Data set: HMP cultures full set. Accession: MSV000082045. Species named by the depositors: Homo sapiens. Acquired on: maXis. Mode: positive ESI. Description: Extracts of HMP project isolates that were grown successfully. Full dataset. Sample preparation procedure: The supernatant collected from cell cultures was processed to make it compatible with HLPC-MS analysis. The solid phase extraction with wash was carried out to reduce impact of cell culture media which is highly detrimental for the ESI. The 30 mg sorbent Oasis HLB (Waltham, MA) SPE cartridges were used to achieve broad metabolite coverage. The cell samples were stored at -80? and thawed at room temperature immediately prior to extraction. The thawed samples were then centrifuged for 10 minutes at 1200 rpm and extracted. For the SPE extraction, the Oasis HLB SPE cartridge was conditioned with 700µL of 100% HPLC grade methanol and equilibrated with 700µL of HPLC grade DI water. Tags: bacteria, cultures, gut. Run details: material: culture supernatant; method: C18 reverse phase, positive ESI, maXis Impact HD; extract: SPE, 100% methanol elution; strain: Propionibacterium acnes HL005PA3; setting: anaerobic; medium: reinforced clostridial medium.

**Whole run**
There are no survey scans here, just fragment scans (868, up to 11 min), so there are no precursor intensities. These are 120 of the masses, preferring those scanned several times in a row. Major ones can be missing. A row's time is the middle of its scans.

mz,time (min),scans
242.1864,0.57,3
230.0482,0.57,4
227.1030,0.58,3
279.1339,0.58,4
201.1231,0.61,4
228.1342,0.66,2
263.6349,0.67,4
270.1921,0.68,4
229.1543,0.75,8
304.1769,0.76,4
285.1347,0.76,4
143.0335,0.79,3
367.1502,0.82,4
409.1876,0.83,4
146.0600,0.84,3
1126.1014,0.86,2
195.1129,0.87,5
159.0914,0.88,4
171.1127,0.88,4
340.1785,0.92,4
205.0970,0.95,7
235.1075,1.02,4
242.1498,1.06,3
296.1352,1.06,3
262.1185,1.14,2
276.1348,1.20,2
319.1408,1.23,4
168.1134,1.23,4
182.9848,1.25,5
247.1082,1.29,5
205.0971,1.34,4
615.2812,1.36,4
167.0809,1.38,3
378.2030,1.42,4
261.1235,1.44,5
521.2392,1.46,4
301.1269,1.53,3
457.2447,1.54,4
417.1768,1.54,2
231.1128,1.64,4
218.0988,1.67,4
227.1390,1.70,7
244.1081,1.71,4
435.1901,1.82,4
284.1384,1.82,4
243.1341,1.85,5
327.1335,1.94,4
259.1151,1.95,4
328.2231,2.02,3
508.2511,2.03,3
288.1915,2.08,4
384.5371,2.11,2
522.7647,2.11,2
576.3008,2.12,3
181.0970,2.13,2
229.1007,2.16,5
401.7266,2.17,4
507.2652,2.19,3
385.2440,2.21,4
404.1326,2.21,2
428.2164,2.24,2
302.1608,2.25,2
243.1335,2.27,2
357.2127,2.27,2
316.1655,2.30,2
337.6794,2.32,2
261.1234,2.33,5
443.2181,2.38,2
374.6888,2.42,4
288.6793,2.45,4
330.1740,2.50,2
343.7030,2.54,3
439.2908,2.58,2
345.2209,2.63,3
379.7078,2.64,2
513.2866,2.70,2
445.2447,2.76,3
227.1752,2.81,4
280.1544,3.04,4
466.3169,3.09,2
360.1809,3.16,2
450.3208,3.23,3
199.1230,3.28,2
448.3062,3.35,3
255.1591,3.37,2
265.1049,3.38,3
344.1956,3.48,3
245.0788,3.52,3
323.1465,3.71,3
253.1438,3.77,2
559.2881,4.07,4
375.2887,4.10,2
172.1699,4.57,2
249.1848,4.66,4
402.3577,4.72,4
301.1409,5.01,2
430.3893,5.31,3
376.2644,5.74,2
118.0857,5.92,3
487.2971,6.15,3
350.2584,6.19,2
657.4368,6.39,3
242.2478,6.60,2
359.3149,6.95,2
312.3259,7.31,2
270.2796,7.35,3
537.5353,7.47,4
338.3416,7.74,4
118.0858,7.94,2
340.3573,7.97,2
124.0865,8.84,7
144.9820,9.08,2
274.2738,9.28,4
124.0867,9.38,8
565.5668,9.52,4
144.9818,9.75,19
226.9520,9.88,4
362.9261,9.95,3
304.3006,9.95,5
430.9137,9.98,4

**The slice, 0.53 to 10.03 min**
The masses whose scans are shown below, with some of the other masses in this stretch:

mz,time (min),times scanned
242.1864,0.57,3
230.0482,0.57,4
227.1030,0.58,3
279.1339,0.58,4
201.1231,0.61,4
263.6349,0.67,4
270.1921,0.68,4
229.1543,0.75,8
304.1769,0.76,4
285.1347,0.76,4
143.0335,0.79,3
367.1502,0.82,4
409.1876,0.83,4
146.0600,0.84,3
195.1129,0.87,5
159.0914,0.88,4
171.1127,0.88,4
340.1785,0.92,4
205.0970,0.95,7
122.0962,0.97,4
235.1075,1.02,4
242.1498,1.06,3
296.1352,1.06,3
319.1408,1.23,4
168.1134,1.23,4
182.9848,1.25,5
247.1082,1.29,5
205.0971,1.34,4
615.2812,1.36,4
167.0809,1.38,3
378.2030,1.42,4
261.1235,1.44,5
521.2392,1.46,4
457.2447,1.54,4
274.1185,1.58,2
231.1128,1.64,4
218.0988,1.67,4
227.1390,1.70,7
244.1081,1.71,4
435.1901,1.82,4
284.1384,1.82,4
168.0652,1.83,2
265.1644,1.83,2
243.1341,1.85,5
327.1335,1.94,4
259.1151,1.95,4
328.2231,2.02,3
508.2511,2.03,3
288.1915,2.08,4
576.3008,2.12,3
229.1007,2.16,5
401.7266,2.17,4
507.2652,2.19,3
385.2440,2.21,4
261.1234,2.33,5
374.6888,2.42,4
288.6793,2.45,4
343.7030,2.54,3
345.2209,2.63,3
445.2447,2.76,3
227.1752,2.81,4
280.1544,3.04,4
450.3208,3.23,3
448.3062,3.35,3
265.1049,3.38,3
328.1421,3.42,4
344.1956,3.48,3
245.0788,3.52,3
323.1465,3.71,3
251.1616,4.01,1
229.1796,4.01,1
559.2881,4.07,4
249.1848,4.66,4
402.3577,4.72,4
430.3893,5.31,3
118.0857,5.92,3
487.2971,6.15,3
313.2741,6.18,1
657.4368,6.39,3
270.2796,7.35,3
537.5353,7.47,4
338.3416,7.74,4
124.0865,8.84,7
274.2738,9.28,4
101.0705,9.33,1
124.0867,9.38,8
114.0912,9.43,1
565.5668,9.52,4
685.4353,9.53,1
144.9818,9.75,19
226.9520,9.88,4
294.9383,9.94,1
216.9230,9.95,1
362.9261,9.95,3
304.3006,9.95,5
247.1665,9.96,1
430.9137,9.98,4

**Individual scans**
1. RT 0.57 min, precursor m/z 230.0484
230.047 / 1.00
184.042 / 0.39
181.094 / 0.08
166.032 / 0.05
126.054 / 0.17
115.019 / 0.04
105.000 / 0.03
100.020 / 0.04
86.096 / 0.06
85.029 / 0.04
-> Best ion formula, uncertain: C9H12NO4S+.
Annotated peaks:
- m/z 230.047 C9H12NO4S+ (precursor)
- m/z 184.042 C8H10NO2S+ loss of CH2O2
- m/z 166.032 C8H8NOS+ loss of CH2O2 + H2O
- m/z 126.054 C6H8NO2+
- m/z 105.000 C3H5O2S+
- m/z 100.020 C4H6NS+
- m/z 85.029 C4H5O2+

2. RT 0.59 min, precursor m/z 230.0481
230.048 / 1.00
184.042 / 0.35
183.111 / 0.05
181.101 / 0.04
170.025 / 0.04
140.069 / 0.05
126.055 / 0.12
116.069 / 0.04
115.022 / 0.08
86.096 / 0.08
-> Ion C9H12NO4S+, likely [M+H]+ of C9H11NO4S; structure open.
Annotated peaks:
- m/z 230.048 C9H12NO4S+ (precursor)
- m/z 184.042 C8H10NO2S+ loss of CH2O2
- m/z 170.025 C7H8NO2S+ loss of C2H4O2
- m/z 140.069 C7H10NO2+ loss of C2H2O2S
- m/z 126.055 C6H8NO2+
- m/z 116.069 C5H10NO2+
- m/z 115.022 C5H7OS+

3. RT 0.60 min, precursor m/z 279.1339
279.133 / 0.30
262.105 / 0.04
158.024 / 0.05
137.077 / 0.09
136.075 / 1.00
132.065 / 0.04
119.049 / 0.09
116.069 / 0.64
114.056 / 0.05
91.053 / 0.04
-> [M+H]+ of C14H18N2O4. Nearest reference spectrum tyrosyl-proline, NC(Cc1ccc(O)cc1)C(=O)N1CCCC1C(=O)O; the fit is partial, so an isomer is as likely.
Annotated peaks:
- m/z 279.133 C14H19N2O4+ (precursor)
- m/z 262.105 C14H16NO4+ loss of NH3
- m/z 136.075 C8H10NO+
- m/z 132.065 C5H10NO3+
- m/z 119.049 C8H7O+
- m/z 116.069 C5H10NO2+
- m/z 91.053 C7H7+

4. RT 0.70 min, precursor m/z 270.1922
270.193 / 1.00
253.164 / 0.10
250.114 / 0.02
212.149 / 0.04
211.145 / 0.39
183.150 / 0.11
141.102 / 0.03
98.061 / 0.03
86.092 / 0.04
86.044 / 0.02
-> Ion C12H24N5O2+, likely [M+H]+ of C12H23N5O2; structure open. Class: Carboxylic acids and derivatives.
Candidates for C12H23N5O2 [M+H]+, with the chance of each:
- cyclo(L-Leu-Arg), CC(C)CC1NC(=O)C(CCCNC(=N)N)NC1=O, p=0.36
- CCC(C)C1NC(=O)C(CCCNC(=N)N)NC1=O (in silico), p=0.08
- not listed, p=0.56
Annotated peaks:
- m/z 270.193 C12H24N5O2+ (precursor)
- m/z 253.164 C12H21N4O2+ loss of NH3
- m/z 211.145 C11H19N2O2+ loss of CH5N3
- m/z 183.150 C10H19N2O+ loss of C2H5N3O
- m/z 141.102 C7H13N2O+

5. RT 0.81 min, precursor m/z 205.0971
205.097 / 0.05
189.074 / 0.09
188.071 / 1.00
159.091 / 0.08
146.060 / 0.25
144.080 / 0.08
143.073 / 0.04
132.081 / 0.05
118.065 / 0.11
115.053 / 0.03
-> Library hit: Tryptophan; C11H12N2O2; [M+H]+; NC(Cc1c[nH]c2ccccc12)C(=O)O. Ambiguous: O=C(O)CNCc1c[nH]c2ccccc12 fits too.
Annotated peaks:
- m/z 205.097 C11H13N2O2+ (precursor)
- m/z 188.071 C11H10NO2+ loss of NH3
- m/z 159.091 C10H11N2+ loss of CH2O2
- m/z 146.060 C9H8NO+ loss of C2H5NO
- m/z 144.080 C10H10N+ loss of CH3NO2
- m/z 132.081 C9H10N+ loss of C2H3NO2
- m/z 118.065 C8H8N+ loss of C3H5NO2
- m/z 115.053 C9H7+ loss of C2H6N2O2

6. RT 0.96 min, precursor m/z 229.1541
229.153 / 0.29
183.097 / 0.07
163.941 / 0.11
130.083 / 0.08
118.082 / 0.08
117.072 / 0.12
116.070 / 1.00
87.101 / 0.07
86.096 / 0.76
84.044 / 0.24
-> Ion C11H21N2O3+, likely [M+H]+ of C11H20N2O3; structure open.
Candidates for C11H20N2O3 [M+H]+, with the chance of each:
- H-Ile-Pro-OH, CCC(C)C(N)C(=O)N1CCCC1C(=O)O, p=0.10
- Leucylproline, CC(C)CC(N)C(=O)N1CCCC1C(=O)O, p=0.07
- not listed, p=0.83
Annotated peaks:
- m/z 229.153 C11H21N2O3+ (precursor)
- m/z 116.070 C5H10NO2+
- m/z 86.096 C5H12N+
- m/z 84.044 C4H6NO+

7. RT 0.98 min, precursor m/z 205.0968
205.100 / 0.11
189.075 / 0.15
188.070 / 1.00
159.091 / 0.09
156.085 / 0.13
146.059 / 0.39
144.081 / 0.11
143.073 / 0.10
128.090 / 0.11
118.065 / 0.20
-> Level 3: C11H12N2O2 | [M+H]+ | Tryptophan or isomer | NC(Cc1c[nH]c2ccccc12)C(=O)O The isomer O=C(O)CNCc1c[nH]c2ccccc12 fits about as well.
Annotated peaks:
- m/z 188.070 C11H10NO2+ loss of NH3
- m/z 159.091 C10H11N2+ loss of CH2O2
- m/z 146.059 C9H8NO+ loss of C2H5NO
- m/z 144.081 C10H10N+ loss of CH3NO2
- m/z 143.073 C10H9N+•
- m/z 118.065 C8H8N+ loss of C3H5NO2

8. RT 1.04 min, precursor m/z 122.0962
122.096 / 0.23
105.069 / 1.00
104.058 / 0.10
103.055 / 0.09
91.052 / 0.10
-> Composition C8H12N+; not identified further.
Annotated peaks:
- m/z 122.096 C8H12N+ (precursor)
- m/z 105.069 C8H9+ loss of NH3

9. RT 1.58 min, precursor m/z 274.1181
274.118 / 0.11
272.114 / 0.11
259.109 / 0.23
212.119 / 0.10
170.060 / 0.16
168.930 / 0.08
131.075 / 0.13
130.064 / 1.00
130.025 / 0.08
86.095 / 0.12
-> Ion C14H16N3O3+, likely [M+H]+ of C14H15N3O3; structure open.
Annotated peaks:
- m/z 212.119 C13H14N3+ loss of CH2O3
- m/z 170.060 C11H8NO+
- m/z 130.064 C9H8N+
- m/z 130.025 C3H4N3O3+

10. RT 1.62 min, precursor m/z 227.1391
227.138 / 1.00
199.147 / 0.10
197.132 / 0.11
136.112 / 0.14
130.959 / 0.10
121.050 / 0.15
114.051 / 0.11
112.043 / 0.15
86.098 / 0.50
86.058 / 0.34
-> Composition C11H19N2O3+; not identified further. A better scan would help confirm this.

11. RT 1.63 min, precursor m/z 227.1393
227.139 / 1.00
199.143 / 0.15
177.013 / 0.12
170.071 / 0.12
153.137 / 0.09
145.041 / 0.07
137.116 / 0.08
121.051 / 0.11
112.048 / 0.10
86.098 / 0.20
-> Best ion formula, uncertain: C11H19N2O3+.

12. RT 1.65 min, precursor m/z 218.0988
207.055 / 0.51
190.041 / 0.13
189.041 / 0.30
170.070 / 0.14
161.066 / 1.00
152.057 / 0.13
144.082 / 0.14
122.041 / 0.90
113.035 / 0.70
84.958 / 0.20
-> No confident match or formula.

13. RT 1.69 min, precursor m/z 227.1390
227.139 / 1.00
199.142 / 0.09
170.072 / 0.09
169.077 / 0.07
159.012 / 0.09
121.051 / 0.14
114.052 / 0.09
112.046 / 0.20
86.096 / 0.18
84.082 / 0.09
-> Composition C11H19N2O3+; not identified further. A better scan would help confirm this.

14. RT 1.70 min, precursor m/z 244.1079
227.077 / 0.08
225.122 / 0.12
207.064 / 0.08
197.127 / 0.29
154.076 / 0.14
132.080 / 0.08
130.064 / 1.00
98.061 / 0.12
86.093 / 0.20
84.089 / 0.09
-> Ion C13H14N3O2+, likely [M+H]+ of C13H13N3O2; structure open.
Annotated peaks:
- m/z 132.080 C9H10N+
- m/z 130.064 C9H8N+
- m/z 98.061 C5H8NO+

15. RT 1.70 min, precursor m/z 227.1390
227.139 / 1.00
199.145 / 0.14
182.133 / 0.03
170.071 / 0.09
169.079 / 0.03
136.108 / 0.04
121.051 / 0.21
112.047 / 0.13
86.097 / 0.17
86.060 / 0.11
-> Ion C11H19N2O3+, likely [M+H]+ of C11H18N2O3; structure open. Class: Carboxylic acids and derivatives.
Candidates for C11H18N2O3 [M+H]+, with the chance of each:
- cyclo(L-Leu-L-4-Hyp), CC(C)CC1NC(=O)C2CC(O)CN2C1=O, p=0.05
- CC1(C)CC(N)C(=O)N2CC(O)CC2C1=O, p=0.03
- CC(C)CC1N=C(O)C2CCC(O)N2C1=O, p=0.03
- not listed, p=0.89
Annotated peaks:
- m/z 227.139 C11H19N2O3+ (precursor)
- m/z 199.145 C10H19N2O2+ loss of CO
- m/z 121.051 C7H7NO+•
- m/z 86.097 C5H12N+
- m/z 86.060 C4H8NO+

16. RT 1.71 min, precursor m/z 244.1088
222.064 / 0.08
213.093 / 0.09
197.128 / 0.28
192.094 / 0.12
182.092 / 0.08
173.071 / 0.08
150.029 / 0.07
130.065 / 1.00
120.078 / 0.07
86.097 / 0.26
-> Ion C13H14N3O2+, likely [M+H]+ of C13H13N3O2; structure open. A better scan would help confirm this.
Annotated peaks:
- m/z 173.071 C10H9N2O+ loss of C3H5NO
- m/z 150.029 C6H4N3O2+ loss of C7H10
- m/z 130.065 C9H8N+

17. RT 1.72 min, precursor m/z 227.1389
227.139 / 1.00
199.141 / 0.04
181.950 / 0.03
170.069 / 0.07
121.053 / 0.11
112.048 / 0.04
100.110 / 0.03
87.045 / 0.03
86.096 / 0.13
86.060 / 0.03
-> Composition C11H19N2O3+; not identified further.

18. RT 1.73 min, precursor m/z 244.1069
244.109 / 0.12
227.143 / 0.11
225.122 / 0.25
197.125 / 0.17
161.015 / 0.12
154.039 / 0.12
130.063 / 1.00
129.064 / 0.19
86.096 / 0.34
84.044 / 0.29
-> Best ion formula, uncertain: C13H14N3O2+. A better scan would help confirm this. Some main peaks are unassigned, so the spectrum may be mixed.

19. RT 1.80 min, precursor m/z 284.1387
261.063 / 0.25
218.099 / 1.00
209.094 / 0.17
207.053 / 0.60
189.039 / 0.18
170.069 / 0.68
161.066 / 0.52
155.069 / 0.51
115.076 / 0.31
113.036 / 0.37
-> Low-mass fragments fit 115.076 C6H11O2+.

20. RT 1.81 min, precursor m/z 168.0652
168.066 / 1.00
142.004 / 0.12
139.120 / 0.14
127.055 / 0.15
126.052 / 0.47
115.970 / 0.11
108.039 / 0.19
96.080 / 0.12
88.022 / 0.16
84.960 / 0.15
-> Ion C8H10NO3+, likely [M+H]+ of C8H9NO3; structure open. Some main peaks are unassigned, so the spectrum may be mixed.

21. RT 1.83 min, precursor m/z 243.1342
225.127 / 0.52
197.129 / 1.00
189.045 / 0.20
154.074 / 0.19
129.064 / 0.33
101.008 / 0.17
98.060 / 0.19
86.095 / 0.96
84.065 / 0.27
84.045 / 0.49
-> Composition C11H19N2O4+; not identified further. Some main peaks are unassigned, so the spectrum may be mixed.

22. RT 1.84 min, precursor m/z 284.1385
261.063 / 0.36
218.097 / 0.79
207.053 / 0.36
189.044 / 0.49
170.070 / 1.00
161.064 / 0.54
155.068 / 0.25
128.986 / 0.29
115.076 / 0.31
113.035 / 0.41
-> Low-mass fragments fit 115.076 C6H11O2+.

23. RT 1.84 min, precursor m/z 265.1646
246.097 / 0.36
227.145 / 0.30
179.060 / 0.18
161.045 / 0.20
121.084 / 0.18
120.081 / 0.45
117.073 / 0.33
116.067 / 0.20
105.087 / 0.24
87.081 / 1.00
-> Low-mass fragments fit 120.081 C8H10N+, 87.081 C5H11O+.

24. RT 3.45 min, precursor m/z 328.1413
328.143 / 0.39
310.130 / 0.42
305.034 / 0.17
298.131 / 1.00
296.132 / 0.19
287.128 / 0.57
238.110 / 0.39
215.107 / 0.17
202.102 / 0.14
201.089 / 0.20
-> Losses from the precursor: H2O to 310.130, CH2O to 298.131.

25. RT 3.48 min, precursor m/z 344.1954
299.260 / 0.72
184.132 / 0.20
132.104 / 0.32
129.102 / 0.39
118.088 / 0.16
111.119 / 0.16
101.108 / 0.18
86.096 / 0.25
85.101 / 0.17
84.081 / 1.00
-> Low-mass fragments fit 101.108 C5H13N2+, 86.096 C5H12N+, 85.101 C6H13+, 84.081 C5H10N+.

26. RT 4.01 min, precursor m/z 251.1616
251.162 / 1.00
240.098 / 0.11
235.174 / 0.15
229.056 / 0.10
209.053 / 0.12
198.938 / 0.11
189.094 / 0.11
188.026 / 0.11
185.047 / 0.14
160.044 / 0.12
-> Composition C13H24NaO3+; not identified further. This ion alone may not settle the call.

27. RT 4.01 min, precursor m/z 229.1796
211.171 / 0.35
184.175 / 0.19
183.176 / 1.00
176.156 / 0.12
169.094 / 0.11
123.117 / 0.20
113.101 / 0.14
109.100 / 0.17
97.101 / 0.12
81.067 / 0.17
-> Composition C13H25O3+; not identified further.

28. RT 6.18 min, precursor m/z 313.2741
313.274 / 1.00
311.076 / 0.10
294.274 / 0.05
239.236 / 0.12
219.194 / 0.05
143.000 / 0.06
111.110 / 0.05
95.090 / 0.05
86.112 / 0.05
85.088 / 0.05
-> Best ion formula, uncertain: C19H37O3+.

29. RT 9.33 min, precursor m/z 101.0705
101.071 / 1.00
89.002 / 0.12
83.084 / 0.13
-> Best ion formula, uncertain: C4H9N2O+.

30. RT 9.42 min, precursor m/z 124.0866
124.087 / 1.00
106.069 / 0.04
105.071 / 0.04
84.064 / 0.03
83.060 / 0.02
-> Composition C6H10N3+; not identified further.

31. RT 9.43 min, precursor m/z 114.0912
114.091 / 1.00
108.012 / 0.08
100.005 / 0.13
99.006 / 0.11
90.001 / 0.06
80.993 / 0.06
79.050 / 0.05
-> Best ion formula, uncertain: C6H12NO+. A better scan would help confirm this.

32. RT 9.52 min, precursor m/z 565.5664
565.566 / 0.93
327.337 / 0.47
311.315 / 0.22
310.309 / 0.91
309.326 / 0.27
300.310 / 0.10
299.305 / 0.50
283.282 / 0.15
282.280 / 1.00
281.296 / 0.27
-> [M+H]+ of C36H72N2O2; probably N-[2-(hexadecanoylamino)ethyl]octadecanamide, CCCCCCCCCCCCCCCCCC(=O)NCCNC(=O)CCCCCCCCCCCCCCC or a near isomer.
Annotated peaks:
- m/z 565.566 C36H73N2O2+ (precursor)
- m/z 327.337 C20H43N2O+
- m/z 310.309 C20H40NO+
- m/z 309.326 C20H41N2+
- m/z 299.305 C18H39N2O+
- m/z 282.280 C18H36NO+
- m/z 281.296 C18H37N2+

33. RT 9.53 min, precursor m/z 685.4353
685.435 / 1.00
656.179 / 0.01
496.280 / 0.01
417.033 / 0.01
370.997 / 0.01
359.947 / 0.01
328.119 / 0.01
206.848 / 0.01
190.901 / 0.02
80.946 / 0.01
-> Best ion formula, uncertain: C42H63NaO4P+. A better scan would help confirm this.

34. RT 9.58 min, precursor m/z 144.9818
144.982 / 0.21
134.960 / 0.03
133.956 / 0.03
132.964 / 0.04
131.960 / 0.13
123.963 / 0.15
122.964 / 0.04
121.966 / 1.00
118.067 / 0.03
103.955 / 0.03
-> Reads as inorganic or metal-containing ion.

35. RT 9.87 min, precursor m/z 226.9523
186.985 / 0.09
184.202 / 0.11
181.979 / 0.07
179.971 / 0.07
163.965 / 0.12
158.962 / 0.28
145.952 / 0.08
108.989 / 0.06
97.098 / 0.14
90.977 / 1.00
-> Reads as salt cluster ion.

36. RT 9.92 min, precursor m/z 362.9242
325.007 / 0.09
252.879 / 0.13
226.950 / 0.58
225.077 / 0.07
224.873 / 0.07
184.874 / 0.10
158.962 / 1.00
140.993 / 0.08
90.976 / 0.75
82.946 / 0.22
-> Reads as salt cluster ion.

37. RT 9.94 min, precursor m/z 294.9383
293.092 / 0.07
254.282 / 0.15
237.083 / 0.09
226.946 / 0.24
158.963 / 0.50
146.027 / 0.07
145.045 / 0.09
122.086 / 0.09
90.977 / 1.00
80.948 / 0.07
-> Reads as salt cluster ion.

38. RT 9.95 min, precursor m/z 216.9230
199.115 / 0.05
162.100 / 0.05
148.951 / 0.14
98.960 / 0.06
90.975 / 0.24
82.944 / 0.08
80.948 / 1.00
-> Likely salt cluster ion: C2O2ClF3Na3+.

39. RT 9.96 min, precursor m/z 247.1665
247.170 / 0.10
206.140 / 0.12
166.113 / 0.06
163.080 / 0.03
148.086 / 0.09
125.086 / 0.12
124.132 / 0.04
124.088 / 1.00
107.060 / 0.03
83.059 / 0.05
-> Best ion formula, uncertain: C12H19N6+.
Annotated peaks:
- m/z 206.140 C10H16N5+ loss of C2H3N
- m/z 148.086 C8H10N3+ loss of C4H9N3
- m/z 124.088 C6H10N3+

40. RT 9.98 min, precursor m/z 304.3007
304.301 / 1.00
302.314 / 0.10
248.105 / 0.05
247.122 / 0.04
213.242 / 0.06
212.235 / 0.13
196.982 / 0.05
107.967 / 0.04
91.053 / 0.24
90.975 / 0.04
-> Composition C21H38N+; not identified further. A better scan would help confirm this.

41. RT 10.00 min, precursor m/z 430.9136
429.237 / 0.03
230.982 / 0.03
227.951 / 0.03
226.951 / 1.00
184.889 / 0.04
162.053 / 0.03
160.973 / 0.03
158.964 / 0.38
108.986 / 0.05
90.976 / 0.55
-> Reads as salt cluster ion.

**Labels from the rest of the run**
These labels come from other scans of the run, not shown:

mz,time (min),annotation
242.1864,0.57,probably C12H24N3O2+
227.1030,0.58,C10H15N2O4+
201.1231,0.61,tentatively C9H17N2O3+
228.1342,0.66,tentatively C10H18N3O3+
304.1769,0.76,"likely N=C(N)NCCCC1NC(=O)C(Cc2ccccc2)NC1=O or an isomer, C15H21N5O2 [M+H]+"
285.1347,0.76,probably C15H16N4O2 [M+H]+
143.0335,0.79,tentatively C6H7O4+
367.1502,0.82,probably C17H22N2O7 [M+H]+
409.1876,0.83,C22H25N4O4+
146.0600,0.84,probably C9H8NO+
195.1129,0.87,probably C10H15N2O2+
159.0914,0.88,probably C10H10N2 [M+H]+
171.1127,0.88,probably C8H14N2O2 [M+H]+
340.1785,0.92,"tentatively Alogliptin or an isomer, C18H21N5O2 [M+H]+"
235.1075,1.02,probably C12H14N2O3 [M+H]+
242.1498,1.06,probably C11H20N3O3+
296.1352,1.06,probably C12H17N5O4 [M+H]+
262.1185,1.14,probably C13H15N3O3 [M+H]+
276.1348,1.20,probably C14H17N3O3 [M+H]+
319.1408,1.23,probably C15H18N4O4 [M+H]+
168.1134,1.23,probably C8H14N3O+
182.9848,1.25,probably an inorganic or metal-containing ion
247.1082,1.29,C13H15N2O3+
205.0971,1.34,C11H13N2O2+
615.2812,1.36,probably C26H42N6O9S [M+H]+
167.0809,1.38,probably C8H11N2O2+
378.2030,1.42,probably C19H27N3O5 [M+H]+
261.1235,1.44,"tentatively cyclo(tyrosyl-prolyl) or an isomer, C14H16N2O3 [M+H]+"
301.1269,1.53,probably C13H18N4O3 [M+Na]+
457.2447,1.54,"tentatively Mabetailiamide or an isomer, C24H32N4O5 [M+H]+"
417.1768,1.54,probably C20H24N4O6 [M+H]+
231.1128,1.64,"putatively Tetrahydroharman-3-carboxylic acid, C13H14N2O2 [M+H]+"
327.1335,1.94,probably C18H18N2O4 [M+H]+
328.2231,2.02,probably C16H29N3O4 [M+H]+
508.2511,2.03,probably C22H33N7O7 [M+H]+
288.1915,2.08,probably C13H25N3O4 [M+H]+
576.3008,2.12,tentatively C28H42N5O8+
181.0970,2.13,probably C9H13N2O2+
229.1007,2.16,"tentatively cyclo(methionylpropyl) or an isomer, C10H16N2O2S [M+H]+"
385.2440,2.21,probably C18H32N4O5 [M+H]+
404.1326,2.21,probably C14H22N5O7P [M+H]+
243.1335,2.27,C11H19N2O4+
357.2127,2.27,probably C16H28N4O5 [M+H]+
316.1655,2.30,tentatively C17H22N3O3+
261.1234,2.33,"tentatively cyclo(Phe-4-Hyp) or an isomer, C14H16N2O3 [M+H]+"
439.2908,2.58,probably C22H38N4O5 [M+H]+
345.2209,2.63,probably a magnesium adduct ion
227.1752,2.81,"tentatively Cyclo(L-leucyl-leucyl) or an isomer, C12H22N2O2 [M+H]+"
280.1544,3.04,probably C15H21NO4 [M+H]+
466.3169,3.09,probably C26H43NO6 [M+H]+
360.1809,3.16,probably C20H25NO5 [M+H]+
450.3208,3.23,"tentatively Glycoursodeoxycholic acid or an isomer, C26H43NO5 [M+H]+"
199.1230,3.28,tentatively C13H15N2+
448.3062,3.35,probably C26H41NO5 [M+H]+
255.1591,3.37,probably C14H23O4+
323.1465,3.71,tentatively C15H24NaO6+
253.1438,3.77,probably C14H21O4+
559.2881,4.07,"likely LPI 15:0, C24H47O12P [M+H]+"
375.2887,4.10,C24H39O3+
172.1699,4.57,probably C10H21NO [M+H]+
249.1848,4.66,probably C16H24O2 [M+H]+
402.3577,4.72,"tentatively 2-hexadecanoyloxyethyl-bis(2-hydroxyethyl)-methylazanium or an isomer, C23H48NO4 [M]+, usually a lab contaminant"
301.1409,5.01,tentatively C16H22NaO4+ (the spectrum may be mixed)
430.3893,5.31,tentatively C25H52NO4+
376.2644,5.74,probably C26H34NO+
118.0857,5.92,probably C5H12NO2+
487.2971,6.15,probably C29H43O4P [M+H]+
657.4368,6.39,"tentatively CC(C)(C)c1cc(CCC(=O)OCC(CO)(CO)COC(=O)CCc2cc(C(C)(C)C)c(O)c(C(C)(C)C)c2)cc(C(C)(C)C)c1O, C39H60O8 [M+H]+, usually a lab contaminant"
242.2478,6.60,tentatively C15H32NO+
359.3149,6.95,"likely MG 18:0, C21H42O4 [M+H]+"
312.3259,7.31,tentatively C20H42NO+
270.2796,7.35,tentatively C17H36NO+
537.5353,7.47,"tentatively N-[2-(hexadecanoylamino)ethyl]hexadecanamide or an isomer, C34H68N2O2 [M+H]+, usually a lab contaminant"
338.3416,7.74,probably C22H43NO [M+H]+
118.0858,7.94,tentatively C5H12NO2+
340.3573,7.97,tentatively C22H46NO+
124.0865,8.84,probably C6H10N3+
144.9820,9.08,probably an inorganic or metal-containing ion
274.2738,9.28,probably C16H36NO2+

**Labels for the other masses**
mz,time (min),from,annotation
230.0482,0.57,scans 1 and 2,probably C9H11NO4S [M+H]+
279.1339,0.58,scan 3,"tentatively tyrosyl-proline or an isomer, C14H18N2O4 [M+H]+"
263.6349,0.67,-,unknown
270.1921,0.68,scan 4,probably C12H23N5O2 [M+H]+
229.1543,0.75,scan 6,probably C11H20N2O3 [M+H]+
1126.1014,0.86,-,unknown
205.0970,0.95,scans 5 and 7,"putatively Tryptophan or an isomer, C11H12N2O2 [M+H]+"
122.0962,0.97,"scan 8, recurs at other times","C8H12N+ (perhaps background, or a peak's tail)"
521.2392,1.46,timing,probably [2M+H]+ of the molecule that gives 261.1235 (tentatively cyclo(tyrosyl-prolyl) or an isomer)
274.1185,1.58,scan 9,probably C14H15N3O3 [M+H]+
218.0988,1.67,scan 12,unknown
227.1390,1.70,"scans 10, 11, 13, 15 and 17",probably C11H18N2O3 [M+H]+
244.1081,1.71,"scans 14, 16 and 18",probably C13H13N3O2 [M+H]+
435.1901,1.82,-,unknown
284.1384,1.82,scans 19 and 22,unknown
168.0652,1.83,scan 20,probably C8H9NO3 [M+H]+ (the spectrum may be mixed)
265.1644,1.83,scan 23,unknown
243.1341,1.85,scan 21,probably C11H19N2O4+ (the spectrum may be mixed)
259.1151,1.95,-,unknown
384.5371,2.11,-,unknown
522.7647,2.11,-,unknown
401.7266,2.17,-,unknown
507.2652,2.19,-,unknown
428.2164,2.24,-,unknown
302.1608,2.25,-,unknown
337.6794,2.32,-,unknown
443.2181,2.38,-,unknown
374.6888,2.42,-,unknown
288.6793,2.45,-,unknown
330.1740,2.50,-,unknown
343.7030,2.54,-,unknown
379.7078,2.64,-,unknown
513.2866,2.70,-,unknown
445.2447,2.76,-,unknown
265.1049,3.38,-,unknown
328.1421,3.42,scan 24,unknown
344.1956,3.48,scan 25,unknown
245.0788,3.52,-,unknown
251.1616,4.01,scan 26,probably C13H24NaO3+
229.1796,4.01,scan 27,probably C13H25O3+
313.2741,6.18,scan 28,tentatively C19H37O3+
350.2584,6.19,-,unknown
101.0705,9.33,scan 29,tentatively C4H9N2O+
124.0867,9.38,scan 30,probably C6H10N3+
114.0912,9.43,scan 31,tentatively C6H12NO+
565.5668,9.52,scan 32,"likely N-[2-(hexadecanoylamino)ethyl]octadecanamide or an isomer, C36H72N2O2 [M+H]+, usually a lab contaminant"
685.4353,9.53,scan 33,tentatively C42H63NaO4P+
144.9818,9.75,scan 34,probably an inorganic or metal-containing ion
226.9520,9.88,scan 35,probably a salt cluster ion
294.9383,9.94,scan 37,probably a salt cluster ion
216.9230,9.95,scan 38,probably a salt cluster ion
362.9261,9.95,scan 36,probably a salt cluster ion
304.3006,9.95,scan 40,probably C21H38N+
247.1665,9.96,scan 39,tentatively C12H19N6+
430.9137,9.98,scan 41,probably a salt cluster ion

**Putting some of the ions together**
- At 1.44 min, 2 masses probably come from one molecule, tentatively cyclo(tyrosyl-prolyl) or an isomer (C14H16N2O3): 261.1235 [M+H]+ and 521.2392 [2M+H]+.